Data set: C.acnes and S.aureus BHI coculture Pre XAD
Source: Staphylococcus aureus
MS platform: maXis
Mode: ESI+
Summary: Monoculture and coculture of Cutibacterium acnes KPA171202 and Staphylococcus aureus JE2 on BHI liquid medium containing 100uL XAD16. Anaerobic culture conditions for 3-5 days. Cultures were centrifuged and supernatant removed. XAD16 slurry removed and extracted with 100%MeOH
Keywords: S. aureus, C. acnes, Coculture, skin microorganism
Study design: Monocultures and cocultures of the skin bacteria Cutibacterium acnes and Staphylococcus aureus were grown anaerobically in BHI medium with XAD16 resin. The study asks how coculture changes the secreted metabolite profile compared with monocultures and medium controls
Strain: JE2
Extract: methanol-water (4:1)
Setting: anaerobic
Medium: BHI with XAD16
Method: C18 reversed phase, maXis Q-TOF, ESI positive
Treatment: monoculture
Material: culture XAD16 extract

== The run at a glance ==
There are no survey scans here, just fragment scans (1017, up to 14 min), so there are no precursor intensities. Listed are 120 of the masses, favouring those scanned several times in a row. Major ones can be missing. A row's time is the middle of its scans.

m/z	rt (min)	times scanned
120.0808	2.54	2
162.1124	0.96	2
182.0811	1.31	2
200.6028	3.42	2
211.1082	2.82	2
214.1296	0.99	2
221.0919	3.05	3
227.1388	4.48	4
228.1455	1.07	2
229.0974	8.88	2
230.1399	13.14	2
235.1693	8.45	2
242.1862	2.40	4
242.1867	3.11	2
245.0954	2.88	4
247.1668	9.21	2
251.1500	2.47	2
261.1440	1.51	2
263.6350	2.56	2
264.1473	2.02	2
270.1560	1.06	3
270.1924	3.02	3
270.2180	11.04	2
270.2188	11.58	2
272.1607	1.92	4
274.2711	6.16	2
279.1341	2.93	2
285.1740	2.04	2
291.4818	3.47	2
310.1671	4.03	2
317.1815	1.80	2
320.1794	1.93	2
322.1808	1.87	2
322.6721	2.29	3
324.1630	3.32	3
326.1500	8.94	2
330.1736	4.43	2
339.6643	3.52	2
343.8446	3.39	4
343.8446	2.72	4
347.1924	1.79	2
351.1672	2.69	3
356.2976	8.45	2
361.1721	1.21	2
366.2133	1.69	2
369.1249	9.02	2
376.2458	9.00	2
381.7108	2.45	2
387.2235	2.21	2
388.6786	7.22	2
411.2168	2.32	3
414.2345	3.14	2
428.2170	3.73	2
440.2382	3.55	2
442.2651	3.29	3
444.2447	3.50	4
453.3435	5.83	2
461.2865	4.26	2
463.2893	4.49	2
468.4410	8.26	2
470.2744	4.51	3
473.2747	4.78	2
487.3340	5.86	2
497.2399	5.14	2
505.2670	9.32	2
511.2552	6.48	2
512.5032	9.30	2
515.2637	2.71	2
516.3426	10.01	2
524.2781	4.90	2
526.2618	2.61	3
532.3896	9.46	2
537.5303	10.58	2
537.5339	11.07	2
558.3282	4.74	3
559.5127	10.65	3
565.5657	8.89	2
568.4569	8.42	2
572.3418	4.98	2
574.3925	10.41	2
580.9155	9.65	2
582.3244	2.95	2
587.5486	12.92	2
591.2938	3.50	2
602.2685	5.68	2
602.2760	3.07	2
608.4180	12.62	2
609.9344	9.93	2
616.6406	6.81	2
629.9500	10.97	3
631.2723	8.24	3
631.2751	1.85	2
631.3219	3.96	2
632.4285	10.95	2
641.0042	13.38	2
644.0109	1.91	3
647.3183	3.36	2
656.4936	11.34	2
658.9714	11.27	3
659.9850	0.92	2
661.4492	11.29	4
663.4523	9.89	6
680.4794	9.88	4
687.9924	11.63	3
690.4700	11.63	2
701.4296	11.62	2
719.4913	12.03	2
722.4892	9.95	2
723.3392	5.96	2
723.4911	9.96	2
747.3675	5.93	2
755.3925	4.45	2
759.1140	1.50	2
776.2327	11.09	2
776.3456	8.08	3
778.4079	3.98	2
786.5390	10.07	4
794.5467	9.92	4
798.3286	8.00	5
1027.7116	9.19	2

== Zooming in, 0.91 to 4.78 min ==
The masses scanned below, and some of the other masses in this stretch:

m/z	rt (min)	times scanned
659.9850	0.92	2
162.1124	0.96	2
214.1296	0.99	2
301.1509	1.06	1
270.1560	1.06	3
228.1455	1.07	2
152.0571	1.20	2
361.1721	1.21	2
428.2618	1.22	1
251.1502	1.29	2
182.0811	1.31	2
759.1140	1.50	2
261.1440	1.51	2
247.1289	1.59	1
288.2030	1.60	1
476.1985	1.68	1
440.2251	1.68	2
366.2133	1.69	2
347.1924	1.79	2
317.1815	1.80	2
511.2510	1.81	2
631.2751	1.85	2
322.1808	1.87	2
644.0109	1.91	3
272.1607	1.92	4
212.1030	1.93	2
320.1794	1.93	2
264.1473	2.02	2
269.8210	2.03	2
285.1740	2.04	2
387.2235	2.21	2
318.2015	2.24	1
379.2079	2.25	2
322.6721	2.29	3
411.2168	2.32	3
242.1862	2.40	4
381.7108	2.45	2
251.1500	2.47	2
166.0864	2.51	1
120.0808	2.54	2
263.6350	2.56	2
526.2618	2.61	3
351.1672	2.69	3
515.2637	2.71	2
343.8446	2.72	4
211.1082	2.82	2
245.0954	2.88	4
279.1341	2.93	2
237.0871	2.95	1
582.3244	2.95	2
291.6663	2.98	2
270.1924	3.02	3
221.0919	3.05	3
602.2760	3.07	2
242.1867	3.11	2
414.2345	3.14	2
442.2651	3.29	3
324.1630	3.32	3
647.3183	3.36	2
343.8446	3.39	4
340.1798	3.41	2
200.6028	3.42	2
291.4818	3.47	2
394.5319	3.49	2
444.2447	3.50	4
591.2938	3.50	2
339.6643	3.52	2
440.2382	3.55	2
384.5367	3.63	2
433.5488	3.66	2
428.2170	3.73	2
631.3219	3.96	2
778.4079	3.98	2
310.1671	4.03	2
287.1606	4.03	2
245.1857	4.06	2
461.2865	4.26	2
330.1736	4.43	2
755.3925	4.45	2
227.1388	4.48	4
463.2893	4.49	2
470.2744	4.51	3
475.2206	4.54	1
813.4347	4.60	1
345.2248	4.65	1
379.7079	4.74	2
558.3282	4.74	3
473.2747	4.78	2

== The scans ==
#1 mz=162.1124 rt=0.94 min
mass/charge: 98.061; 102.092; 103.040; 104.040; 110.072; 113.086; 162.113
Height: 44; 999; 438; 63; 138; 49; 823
Composition C7H16NO3+; not identified further. Likely class: Organonitrogen compounds.
Assigned peaks:
- 98.061: C5H8NO+
- 102.092: C5H12NO+
- 162.113: C7H16NO3+ (precursor)

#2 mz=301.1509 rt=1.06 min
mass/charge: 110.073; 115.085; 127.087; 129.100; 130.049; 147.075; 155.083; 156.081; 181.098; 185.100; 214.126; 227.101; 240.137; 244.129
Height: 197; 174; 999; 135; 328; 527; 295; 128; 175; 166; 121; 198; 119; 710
Ion C12H21N4O5+, likely [M+H]+ of C12H20N4O5; structure open. Likely class: Polypeptides.
Assigned peaks:
- 127.087: C6H11N2O+
- 156.081: C11H10N+
- 181.098: C9H13N2O2+
- 244.129: C10H18N3O4+
Ranked candidates for C12H20N4O5 [M+H]+:
- 0.49 Gly-Pro-Gln, NCC(=O)N1CCCC1C(=O)NC(CCC(N)=O)C(=O)O
- 0.51 not listed

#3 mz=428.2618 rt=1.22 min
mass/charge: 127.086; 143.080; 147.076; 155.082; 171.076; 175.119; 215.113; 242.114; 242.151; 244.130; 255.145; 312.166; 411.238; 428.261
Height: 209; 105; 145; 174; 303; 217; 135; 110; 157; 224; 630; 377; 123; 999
Ion C18H34N7O5+, likely [M+H]+ of C18H33N7O5; structure open. Likely class: Polypeptides.
Assigned peaks:
- 147.076: C5H11N2O3+
- 155.082: C7H11N2O2+
- 171.076: C7H11N2O3+
- 175.119: C6H15N4O2+
- 215.113: C8H15N4O3+
- 242.114: C10H16N3O4+
- 244.130: C10H18N3O4+
- 255.145: C11H19N4O3+
- 312.166: C13H22N5O4+
- 428.261: C18H34N7O5+ (precursor)

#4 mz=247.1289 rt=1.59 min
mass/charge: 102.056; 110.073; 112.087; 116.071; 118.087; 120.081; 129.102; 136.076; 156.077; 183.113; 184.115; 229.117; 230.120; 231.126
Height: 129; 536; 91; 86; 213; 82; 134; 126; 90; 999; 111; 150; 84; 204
Ion C10H19N2O5+, likely [M+H]+ of C10H18N2O5; structure open. Likely class: Carboxylic acids and derivatives.
Assigned peaks:
- 102.056: C4H8NO2+
- 116.071: C5H10NO2+
- 118.087: C5H12NO2+
- 120.081: C8H10N+
- 129.102: C6H13N2O+
- 136.076: C8H10NO+
- 183.113: C9H15N2O2+
Ranked candidates for C10H18N2O5 [M+H]+:
- 0.19 H-glu-val-oh, CC(C)C(NC(=O)C(N)CCC(=O)O)C(=O)O
- 0.03 gamma-glutamylvaline, CC(C)C(NC(=O)CCC(N)C(=O)O)C(=O)O
- 0.78 not listed

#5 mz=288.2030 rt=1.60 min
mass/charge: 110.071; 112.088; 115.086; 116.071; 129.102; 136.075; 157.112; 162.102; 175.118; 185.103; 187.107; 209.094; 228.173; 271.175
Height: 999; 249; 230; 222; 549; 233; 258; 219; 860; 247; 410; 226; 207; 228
Ion C12H26N5O3+, likely [M+H]+ of C12H25N5O3; structure open. Likely class: Carboxylic acids and derivatives.
Assigned peaks:
- 110.071: C5H8N3+
- 115.086: C5H11N2O+
- 116.071: C5H10NO2+
- 129.102: C6H13N2O+
- 162.102: C9H12N3+
- 175.118: C6H15N4O2+
- 185.103: C7H13N4O2+
- 187.107: C8H15N2O3+

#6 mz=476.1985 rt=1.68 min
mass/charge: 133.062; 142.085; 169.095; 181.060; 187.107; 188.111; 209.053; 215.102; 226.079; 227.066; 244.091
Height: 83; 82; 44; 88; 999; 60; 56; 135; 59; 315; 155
Ion C18H30N5O10+, likely [M+H]+ of C18H29N5O10; structure open. Likely class: Polypeptides.
Assigned peaks:
- 181.060: C8H9N2O3+
- 187.107: C8H15N2O3+
- 215.102: C9H15N2O4+
- 227.066: C9H11N2O5+
Ranked candidates for C18H29N5O10 [M+H]+:
- 0.19 CC(C)C(NC(=O)C(N)CC(=O)O)C(=O)NC(CCC(=O)O)C(=O)NC(CC(N)=O)C(=O)O (in silico)
- 0.81 not listed

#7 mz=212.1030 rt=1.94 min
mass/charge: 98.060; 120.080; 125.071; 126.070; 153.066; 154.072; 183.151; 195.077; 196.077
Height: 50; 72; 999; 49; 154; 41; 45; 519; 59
Ion C9H14N3O3+, likely [M+H]+ of C9H13N3O3; structure open. Likely class: Carboxylic acids and derivatives.
Assigned peaks:
- 98.060: C5H8NO+
- 120.080: C8H10N+
- 125.071: C6H9N2O+
- 153.066: C7H9N2O2+
- 195.077: C9H11N2O3+
Ranked candidates for C9H13N3O3 [M+H]+:
- 0.06 NC(=O)CC1NC(=O)C2CCCN2C1=O (in silico)
- 0.04 2-amino-3-(4,6-dimethyl-2-oxopyrimidin-1-yl)propanoic acid, Cc1cc(C)n(CC(N)C(=O)O)c(=O)n1
- 0.90 not listed

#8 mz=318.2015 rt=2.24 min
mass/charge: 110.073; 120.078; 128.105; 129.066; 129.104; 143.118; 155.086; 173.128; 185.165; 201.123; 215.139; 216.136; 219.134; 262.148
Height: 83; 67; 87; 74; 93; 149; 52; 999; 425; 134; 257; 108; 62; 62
Ion C14H28N3O5+, likely [M+H]+ of C14H27N3O5; structure open.
Assigned peaks:
- 129.066: C5H9N2O2+
- 143.118: C7H15N2O+
- 155.086: C12H11+
- 173.128: C8H17N2O2+
- 185.165: C10H21N2O+
- 201.123: C9H17N2O3+
- 215.139: C10H19N2O3+
- 219.134: C9H19N2O4+

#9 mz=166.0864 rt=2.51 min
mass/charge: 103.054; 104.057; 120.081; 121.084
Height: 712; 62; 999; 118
Composition C9H12NO2+; not identified further. Likely class: Carboxylic acids and derivatives.
Assigned peaks:
- 103.054: C8H7+
- 120.081: C8H10N+

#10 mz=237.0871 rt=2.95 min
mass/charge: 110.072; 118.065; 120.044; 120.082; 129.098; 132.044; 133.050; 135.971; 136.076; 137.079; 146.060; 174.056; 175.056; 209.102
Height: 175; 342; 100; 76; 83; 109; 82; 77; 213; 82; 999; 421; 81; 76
[M+H]+ of C11H12N2O4, probably Formylkynurenine, NC(CC(=O)c1ccccc1NC=O)C(=O)O. Likely class: Organooxygen compounds.
Assigned peaks:
- 118.065: C8H8N+
- 120.044: C7H6NO+ from *c1ccccc1NC=O
- 132.044: C8H6NO+
- 133.050: C5H9O4+
- 136.076: C8H10NO+
- 146.060: C9H8NO+
- 174.056: C10H8NO2+
Ranked candidates for C11H12N2O4 [M+H]+:
- 0.90 Formylkynurenine, NC(CC(=O)c1ccccc1NC=O)C(=O)O
- 0.10 not listed

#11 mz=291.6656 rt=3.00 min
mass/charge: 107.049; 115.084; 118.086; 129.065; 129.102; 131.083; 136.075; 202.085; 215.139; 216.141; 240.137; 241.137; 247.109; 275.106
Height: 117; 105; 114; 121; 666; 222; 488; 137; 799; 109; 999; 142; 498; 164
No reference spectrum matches. Formula: undetermined.

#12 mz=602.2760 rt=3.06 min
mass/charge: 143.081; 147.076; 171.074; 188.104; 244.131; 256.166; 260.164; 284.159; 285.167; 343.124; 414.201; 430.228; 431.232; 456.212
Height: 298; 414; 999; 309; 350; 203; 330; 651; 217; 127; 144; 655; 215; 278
Ion C24H40N7O11+, likely [M+H]+ of C24H39N7O11; structure open. Likely class: Carboxylic acids and derivatives.
Assigned peaks:
- 143.081: C6H11N2O2+
- 147.076: C5H11N2O3+
- 171.074: C5H9N5O2+•
- 244.131: C11H14N7+
- 256.166: C12H22N3O3+
- 260.164: C16H22NO2+
- 414.201: C22H28N3O5+

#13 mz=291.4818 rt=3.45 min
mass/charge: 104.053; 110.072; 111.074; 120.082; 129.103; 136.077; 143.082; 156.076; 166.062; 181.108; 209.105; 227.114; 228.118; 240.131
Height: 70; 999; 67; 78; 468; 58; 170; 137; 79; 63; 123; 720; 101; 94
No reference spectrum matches. Formula: undetermined.

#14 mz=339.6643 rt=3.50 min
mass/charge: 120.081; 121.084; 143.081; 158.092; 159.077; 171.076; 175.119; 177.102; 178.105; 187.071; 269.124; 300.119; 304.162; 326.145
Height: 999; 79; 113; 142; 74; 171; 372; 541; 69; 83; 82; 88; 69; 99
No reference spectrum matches. Formula: undetermined. By mass alone: 120.081 C8H10N+. Often a marker: 120.081 (phenylalanine immonium); isomers are possible.

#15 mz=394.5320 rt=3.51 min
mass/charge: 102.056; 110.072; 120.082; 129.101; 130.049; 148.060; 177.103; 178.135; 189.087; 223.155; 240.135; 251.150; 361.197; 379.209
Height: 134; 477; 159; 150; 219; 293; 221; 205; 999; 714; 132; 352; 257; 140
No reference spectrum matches. Formula: undetermined. By mass alone: 130.049 C5H8NO3+, 120.082 C8H10N+, 102.056 C4H8NO2+. Often a marker: 120.082 (phenylalanine immonium); isomers are possible.

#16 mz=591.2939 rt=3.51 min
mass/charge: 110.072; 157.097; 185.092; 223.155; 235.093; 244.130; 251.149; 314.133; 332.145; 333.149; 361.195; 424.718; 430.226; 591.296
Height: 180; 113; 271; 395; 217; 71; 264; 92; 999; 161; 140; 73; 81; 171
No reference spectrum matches. Formula: undetermined. By mass alone: 157.097 C7H13N2O2+.

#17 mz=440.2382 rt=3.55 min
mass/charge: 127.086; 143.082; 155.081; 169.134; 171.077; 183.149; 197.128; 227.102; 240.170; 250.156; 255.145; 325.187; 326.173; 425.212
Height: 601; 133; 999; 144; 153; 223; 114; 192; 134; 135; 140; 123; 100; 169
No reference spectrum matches. Formula candidates: C21H34N3O7+ 0.20. By mass alone: 171.077 C7H11N2O3+, 169.134 C9H17N2O+, 143.082 C6H11N2O2+.

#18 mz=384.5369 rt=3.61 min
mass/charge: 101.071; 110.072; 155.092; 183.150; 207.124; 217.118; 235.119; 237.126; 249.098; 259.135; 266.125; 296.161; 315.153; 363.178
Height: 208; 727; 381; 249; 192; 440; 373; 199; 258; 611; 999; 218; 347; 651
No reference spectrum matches. Formula: undetermined. By mass alone: 155.092 C6H11N4O+, 101.071 C4H9N2O+.

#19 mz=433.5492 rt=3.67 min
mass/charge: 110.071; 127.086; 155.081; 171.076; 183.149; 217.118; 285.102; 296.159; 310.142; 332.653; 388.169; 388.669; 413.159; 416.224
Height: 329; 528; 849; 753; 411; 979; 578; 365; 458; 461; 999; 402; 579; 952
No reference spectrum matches. Formula: undetermined. By mass alone: 171.076 C7H11N2O3+, 110.071 C5H8N3+. Often a marker: 110.071 (histidine immonium); isomers are possible.

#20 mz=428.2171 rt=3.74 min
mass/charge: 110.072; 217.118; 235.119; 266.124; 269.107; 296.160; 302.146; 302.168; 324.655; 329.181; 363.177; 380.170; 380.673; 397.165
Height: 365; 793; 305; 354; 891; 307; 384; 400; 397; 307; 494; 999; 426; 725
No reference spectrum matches. Formula: undetermined.

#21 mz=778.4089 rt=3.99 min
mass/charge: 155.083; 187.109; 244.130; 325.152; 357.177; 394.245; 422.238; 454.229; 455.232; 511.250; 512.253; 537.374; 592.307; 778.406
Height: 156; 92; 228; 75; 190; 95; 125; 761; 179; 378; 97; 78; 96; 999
Ion C35H56N9O11+, likely [M+H]+ of C35H55N9O11; structure open.
Ranked candidates for C35H55N9O11 [M+H]+:
- 0.11 CC(C)CC(NC(=O)C1CCCN1C(=O)CN)C(=O)NCC(=O)N1CCCC1C(=O)N1CC(O)CC1C(=O)NCC(=O)N1CCCC1C(=O)NC(C)C(=O)O (in silico)
- 0.89 not listed

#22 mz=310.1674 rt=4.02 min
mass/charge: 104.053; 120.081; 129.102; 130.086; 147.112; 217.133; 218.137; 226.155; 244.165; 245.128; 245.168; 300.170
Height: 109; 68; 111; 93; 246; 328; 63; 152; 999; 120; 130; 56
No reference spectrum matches. Formula: undetermined. By mass alone: 120.081 C8H10N+.

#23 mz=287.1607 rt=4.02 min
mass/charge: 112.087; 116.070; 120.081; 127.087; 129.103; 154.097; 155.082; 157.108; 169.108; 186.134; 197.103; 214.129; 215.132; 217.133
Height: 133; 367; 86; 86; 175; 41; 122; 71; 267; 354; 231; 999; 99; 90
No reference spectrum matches. Formula: undetermined. By mass alone: 157.108 C6H13N4O+, 155.082 C7H11N2O2+, 129.103 C6H13N2O+, 127.087 C6H11N2O+, 120.081 C8H10N+, 116.070 C5H10NO2+.

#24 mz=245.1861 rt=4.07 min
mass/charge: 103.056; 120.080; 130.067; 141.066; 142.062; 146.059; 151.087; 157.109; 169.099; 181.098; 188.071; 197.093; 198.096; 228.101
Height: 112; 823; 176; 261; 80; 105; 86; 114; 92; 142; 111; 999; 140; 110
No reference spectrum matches. Formula: undetermined.

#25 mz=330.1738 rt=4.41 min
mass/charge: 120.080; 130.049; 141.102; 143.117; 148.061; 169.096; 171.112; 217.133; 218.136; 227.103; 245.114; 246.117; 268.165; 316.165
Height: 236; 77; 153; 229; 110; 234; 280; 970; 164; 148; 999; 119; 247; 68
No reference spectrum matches. Formula: undetermined. By mass alone: 130.049 C5H8NO3+, 120.080 C8H10N+. Often a marker: 120.080 (phenylalanine immonium); isomers are possible.

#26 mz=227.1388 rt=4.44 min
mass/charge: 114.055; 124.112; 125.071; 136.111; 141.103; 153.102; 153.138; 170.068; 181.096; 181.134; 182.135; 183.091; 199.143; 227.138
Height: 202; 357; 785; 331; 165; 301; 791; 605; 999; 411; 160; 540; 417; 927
Ion C11H19N2O3+, likely [M+H]+ of C11H18N2O3; structure open. Likely class: Carboxylic acids and derivatives.
Assigned peaks:
- 114.055: C5H8NO2+
- 124.112: C8H14N+
- 125.071: C6H9N2O+
- 136.111: C9H14N+
- 141.103: C7H13N2O+
- 153.102: C8H13N2O+
- 153.138: C9H17N2+
- 170.068: C7H10N2O3+•
- 181.134: C10H17N2O+
- 227.138: C11H19N2O3+ (precursor)

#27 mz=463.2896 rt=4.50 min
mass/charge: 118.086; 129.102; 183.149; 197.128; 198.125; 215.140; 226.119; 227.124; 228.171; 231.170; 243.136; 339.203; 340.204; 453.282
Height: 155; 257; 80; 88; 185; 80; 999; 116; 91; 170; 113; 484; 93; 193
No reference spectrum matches. Formula: undetermined. By mass alone: 118.086 C5H12NO2+.

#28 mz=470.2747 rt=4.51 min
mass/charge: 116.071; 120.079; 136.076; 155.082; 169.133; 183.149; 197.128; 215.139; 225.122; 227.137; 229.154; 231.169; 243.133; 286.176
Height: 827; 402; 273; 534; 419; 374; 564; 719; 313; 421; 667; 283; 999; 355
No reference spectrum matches. Formula: undetermined. By mass alone: 136.076 C8H10NO+, 116.071 C5H10NO2+. Often a marker: 136.076 (tyrosine immonium); isomers are possible.

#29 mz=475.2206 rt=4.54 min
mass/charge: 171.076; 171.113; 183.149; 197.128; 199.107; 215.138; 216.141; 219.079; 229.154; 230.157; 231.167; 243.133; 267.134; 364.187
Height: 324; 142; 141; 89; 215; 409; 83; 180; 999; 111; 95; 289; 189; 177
Best ion formula, uncertain: C20H35N4O7S+.
Assigned peaks:
- 171.076: C7H11N2O3+
- 171.113: C8H15N2O2+
- 183.149: C10H19N2O+
- 197.128: C10H17N2O2+
- 199.107: C9H15N2O3+
- 219.079: C8H15N2O3S+
- 229.154: C11H21N2O3+
- 243.133: C11H19N2O4+
- 267.134: C13H19N2O4+
- 364.187: C18H26N3O5+

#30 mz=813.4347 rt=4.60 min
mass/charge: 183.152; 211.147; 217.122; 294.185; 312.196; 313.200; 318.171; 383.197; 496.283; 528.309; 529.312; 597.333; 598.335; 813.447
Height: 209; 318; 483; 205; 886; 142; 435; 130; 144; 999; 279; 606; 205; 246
Ion C36H61N8O13+, likely [M+H]+ of C36H60N8O13; structure open.
Assigned peaks:
- 211.147: C16H19+
- 217.122: C14H17O2+
- 294.185: C20H24NO+
- 312.196: C20H26NO2+

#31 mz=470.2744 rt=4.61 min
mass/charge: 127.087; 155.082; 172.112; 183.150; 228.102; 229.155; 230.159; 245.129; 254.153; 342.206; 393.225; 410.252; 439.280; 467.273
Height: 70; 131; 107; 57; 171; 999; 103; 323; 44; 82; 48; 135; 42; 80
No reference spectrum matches. Formula: undetermined. Neutral losses: C2H4O2 to 410.252. By mass alone: 172.112 C12H14N+.

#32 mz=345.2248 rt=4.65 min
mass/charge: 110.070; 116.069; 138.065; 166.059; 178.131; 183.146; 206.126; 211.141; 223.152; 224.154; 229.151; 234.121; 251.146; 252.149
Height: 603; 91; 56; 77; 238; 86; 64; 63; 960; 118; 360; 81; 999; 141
Likely magnesium adduct ion: MgC13H34N2O5Na+.

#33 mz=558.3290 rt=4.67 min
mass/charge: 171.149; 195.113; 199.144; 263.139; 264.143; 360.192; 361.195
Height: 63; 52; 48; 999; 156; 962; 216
Likely CC(C)C(N)C(=O)NC(C(=O)N1CCCC1C(=O)N1CCCC1C(=O)NC(Cc1ccccc1)C(=O)O)C(C)C or a close isomer (C29H43N5O6, [M+H]+). Likely class: Polypeptides.
Assigned peaks:
- 171.149: C9H19N2O+
- 195.113: C10H15N2O2+
- 199.144: C10H19N2O2+
- 263.139: C14H19N2O3+
- 360.192: C19H26N3O4+

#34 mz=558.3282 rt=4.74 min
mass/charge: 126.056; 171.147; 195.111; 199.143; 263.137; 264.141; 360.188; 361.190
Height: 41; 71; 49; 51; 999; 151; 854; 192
Likely CC(C)C(N)C(=O)NC(C(=O)N1CCCC1C(=O)N1CCCC1C(=O)NC(Cc1ccccc1)C(=O)O)C(C)C or a close isomer (C29H43N5O6, [M+H]+).
Assigned peaks:
- 126.056: C6H8NO2+
- 360.188: C14H26N5O6+

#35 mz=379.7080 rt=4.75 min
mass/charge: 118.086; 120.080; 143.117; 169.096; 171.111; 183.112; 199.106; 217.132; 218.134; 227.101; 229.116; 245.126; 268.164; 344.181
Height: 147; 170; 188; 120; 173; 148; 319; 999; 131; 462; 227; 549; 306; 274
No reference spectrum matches. Formula: undetermined. By mass alone: 120.080 C8H10N+, 118.086 C5H12NO2+. Often a marker: 120.080 (phenylalanine immonium); isomers are possible.

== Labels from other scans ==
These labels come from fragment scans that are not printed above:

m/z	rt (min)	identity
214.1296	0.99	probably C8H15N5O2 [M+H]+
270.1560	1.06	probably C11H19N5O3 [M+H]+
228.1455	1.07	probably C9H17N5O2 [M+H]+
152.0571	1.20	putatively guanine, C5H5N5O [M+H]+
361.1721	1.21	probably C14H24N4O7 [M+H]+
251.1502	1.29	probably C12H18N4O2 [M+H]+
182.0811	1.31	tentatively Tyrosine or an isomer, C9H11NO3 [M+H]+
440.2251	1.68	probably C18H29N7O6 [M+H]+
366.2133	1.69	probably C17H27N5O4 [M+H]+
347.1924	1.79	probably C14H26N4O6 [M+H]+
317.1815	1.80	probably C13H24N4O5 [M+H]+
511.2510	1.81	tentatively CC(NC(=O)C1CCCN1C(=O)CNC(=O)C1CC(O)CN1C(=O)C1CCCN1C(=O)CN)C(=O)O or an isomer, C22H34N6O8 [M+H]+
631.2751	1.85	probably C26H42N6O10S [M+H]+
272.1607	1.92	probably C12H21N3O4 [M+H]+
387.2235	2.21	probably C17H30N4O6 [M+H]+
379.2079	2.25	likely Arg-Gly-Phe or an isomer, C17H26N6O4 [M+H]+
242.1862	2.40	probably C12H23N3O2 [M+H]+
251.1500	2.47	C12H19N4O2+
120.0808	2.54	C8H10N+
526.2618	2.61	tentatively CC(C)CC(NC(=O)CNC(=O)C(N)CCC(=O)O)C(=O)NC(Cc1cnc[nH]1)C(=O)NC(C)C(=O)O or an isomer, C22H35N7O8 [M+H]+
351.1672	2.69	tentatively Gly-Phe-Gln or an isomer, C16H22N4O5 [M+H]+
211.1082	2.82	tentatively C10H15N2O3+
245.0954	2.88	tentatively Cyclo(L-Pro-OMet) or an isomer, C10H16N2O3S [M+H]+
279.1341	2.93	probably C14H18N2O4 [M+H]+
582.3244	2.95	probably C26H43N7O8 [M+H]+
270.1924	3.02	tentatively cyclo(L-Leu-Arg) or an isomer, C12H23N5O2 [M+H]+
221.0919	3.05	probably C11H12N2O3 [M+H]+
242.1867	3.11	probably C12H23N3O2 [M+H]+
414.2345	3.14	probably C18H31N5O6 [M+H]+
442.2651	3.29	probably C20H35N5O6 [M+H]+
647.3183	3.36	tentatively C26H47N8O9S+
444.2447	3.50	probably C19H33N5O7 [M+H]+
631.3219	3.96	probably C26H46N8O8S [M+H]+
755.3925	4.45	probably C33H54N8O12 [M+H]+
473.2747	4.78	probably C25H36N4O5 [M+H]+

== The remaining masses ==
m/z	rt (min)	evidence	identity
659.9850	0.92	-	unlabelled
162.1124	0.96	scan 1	C7H16NO3+
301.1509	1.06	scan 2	probably C12H20N4O5 [M+H]+
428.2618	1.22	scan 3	probably C18H33N7O5 [M+H]+
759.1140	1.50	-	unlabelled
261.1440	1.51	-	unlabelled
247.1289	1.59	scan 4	probably C10H18N2O5 [M+H]+
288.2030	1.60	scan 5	probably C12H25N5O3 [M+H]+
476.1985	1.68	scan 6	probably C18H29N5O10 [M+H]+
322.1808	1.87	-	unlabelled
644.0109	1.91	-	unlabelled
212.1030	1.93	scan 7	probably C9H13N3O3 [M+H]+
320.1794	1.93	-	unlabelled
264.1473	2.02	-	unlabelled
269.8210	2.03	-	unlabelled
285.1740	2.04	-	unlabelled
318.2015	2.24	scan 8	probably C14H27N3O5 [M+H]+
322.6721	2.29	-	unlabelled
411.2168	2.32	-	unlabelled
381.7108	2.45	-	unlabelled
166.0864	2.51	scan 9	C9H12NO2+
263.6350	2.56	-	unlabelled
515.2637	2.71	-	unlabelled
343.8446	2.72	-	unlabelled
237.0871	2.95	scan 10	likely Formylkynurenine, C11H12N2O4 [M+H]+
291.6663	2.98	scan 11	unlabelled
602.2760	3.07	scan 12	probably C24H39N7O11 [M+H]+
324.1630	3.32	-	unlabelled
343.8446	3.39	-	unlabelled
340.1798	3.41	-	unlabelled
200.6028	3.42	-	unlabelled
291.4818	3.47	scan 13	unlabelled
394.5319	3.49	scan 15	unlabelled
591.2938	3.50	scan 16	unlabelled
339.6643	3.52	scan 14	unlabelled
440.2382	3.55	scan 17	unlabelled
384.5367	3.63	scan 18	unlabelled
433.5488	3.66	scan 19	unlabelled
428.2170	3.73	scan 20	unlabelled
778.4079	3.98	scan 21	probably C35H55N9O11 [M+H]+
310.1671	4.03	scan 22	unlabelled
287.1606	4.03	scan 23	unlabelled
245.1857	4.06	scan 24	unlabelled
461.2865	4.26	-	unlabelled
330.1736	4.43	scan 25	unlabelled
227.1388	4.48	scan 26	probably C11H18N2O3 [M+H]+
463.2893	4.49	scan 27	unlabelled
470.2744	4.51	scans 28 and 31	unlabelled
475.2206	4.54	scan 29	tentatively C20H35N4O7S+
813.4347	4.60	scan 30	probably C36H60N8O13 [M+H]+
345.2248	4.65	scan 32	probably a magnesium adduct ion
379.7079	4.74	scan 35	unlabelled
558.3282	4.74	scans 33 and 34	likely CC(C)C(N)C(=O)NC(C(=O)N1CCCC1C(=O)N1CCCC1C(=O)NC(Cc1ccccc1)C(=O)O)C(C)C or an isomer, C29H43N5O6 [M+H]+